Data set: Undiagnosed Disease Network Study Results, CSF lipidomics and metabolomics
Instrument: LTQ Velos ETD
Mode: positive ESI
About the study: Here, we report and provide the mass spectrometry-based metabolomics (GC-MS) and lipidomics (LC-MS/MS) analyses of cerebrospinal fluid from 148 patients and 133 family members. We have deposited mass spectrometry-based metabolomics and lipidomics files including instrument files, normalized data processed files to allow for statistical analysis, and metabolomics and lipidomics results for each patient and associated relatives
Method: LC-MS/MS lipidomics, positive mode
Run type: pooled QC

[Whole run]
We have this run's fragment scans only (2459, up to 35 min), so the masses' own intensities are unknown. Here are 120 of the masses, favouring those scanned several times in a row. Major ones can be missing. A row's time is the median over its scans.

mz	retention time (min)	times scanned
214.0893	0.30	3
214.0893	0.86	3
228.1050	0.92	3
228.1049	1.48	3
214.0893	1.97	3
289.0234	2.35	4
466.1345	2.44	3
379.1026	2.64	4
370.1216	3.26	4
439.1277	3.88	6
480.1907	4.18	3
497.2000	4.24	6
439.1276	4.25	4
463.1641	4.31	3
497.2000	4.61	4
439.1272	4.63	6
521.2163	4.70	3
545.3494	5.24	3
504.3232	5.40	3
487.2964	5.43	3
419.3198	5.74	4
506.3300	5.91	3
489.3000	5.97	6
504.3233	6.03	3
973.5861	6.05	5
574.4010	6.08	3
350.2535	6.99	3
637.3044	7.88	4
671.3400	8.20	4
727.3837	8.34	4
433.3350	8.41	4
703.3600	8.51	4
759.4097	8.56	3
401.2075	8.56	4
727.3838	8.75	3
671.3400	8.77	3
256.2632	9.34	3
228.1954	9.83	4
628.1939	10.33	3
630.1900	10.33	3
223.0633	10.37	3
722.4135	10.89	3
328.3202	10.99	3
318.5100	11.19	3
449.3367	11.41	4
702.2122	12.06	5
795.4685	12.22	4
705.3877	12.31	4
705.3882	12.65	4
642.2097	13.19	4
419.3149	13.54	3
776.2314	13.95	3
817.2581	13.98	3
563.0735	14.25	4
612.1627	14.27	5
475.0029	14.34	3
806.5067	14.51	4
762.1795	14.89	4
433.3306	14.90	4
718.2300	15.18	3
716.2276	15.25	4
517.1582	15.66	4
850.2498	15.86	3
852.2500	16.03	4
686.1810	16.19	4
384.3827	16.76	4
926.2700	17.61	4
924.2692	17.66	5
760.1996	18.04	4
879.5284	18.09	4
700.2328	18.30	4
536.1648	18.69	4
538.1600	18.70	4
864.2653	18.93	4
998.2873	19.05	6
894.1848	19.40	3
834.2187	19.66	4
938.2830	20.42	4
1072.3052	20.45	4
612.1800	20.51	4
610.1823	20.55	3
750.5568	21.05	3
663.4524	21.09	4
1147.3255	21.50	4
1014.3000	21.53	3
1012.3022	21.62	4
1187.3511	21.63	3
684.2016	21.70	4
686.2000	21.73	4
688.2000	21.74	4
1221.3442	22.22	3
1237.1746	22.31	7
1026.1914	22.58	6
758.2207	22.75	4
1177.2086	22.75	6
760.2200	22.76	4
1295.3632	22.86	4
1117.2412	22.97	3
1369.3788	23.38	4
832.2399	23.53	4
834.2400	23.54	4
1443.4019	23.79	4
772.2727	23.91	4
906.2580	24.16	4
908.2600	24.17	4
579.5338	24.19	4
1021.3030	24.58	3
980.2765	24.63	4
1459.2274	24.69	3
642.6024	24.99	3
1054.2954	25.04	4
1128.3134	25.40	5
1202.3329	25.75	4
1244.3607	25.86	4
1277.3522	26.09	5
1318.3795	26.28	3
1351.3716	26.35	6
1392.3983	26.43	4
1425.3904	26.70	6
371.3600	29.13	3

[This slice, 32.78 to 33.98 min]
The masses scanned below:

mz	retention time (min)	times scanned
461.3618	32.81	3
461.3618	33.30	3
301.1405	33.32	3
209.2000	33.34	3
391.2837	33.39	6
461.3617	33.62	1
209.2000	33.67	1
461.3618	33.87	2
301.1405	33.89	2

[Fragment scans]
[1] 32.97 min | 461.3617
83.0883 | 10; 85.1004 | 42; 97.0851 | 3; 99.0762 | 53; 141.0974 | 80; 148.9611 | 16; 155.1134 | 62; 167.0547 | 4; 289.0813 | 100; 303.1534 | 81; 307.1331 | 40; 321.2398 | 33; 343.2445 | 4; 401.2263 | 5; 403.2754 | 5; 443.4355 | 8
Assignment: Best ion formula, uncertain: C29H49O4+. A better scan would help confirm this. Some main peaks are unassigned, so the spectrum may be mixed.

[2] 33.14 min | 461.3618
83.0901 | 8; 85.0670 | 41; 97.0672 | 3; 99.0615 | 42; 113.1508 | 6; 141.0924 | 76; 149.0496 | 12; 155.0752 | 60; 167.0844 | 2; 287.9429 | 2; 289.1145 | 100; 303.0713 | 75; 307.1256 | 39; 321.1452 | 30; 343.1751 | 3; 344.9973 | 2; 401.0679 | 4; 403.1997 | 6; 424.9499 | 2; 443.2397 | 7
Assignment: Best ion formula, uncertain: C29H49O4+. Another ion of the same compound would help confirm this. Some main peaks are unassigned, so the spectrum may be mixed.

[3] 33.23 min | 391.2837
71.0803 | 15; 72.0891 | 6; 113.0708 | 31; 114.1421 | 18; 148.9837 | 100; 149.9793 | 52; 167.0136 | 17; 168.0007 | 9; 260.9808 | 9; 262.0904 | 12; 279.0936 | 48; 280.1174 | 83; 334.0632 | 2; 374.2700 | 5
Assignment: Best ion formula, uncertain: C24H39O4+. A better scan would help confirm this. Some main peaks are unassigned, so the spectrum may be mixed.

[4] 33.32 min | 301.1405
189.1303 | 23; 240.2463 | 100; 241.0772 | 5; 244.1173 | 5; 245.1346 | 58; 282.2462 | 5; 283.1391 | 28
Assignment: The ion is C16H22NaO4+. A better scan would help confirm this.

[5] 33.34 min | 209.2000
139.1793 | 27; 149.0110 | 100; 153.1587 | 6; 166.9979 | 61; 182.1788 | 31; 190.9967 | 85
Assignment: Best ion formula, uncertain: C13H25N2+. A better scan would help confirm this. Some main peaks are unassigned, so the spectrum may be mixed.

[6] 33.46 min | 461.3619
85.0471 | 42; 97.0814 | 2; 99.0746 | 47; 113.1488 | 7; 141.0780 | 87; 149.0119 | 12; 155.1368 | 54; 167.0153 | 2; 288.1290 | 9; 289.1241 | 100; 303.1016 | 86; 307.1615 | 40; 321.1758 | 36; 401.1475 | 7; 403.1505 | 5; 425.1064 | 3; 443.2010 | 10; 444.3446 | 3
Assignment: Best ion formula, uncertain: C29H49O4+. Another ion of the same compound would help confirm this. Some main peaks are unassigned, so the spectrum may be mixed.

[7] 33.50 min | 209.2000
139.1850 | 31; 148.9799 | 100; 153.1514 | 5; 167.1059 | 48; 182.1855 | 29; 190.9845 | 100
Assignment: Best ion formula, uncertain: C13H25N2+. A better scan would help confirm this. Some main peaks are unassigned, so the spectrum may be mixed.

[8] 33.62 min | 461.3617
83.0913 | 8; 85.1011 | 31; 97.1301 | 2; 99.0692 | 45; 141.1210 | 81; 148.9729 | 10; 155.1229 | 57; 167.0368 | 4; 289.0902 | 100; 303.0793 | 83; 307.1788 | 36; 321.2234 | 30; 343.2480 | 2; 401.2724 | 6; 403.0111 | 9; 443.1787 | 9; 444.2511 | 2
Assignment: Best ion formula, uncertain: C29H49O4+. Another ion of the same compound would help confirm this. Some main peaks are unassigned, so the spectrum may be mixed.

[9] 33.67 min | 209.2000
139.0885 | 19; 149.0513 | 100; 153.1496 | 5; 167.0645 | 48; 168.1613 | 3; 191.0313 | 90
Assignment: Reads as siloxane background ion. A better scan would help confirm this. (p = 0.83)

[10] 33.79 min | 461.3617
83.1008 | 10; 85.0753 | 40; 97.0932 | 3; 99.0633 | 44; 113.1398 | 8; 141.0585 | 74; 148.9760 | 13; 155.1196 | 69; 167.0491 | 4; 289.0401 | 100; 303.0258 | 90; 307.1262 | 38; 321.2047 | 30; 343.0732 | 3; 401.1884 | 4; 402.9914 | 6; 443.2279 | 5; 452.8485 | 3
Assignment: Best ion formula, uncertain: C29H49O4+. Another ion of the same compound would help confirm this. Some main peaks are unassigned, so the spectrum may be mixed.

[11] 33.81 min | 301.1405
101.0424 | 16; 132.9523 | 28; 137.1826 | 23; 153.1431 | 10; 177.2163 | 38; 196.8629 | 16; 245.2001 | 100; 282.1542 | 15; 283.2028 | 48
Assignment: The ion is C16H22NaO4+. Another ion of the same compound would help confirm this.

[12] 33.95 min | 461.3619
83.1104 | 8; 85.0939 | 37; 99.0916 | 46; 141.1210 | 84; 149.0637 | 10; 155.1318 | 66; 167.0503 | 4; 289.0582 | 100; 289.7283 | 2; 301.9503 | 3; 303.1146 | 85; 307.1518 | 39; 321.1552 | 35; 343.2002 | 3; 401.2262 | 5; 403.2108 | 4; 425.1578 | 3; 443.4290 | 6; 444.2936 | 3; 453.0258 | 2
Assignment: Best ion formula, uncertain: C29H49O4+. Another ion of the same compound would help confirm this. Some main peaks are unassigned, so the spectrum may be mixed.

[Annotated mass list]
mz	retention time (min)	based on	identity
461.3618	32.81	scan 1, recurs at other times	tentatively C29H49O4+ (the spectrum may be mixed) (perhaps background, or a peak's tail)
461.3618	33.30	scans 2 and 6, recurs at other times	tentatively C29H49O4+ (the spectrum may be mixed) (perhaps background, or a peak's tail)
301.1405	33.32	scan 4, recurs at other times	probably C16H22NaO4+ (perhaps background, or a peak's tail)
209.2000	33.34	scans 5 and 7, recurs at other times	tentatively C13H25N2+ (the spectrum may be mixed) (perhaps background, or a peak's tail)
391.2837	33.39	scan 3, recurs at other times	tentatively C24H39O4+ (the spectrum may be mixed) (perhaps background, or a peak's tail)
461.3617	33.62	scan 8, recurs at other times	tentatively C29H49O4+ (the spectrum may be mixed) (perhaps background, or a peak's tail)
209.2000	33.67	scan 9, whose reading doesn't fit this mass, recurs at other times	unlabelled (perhaps background, or a peak's tail)
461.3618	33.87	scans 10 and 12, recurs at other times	tentatively C29H49O4+ (the spectrum may be mixed) (perhaps background, or a peak's tail)
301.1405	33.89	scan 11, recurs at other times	probably C16H22NaO4+ (perhaps background, or a peak's tail)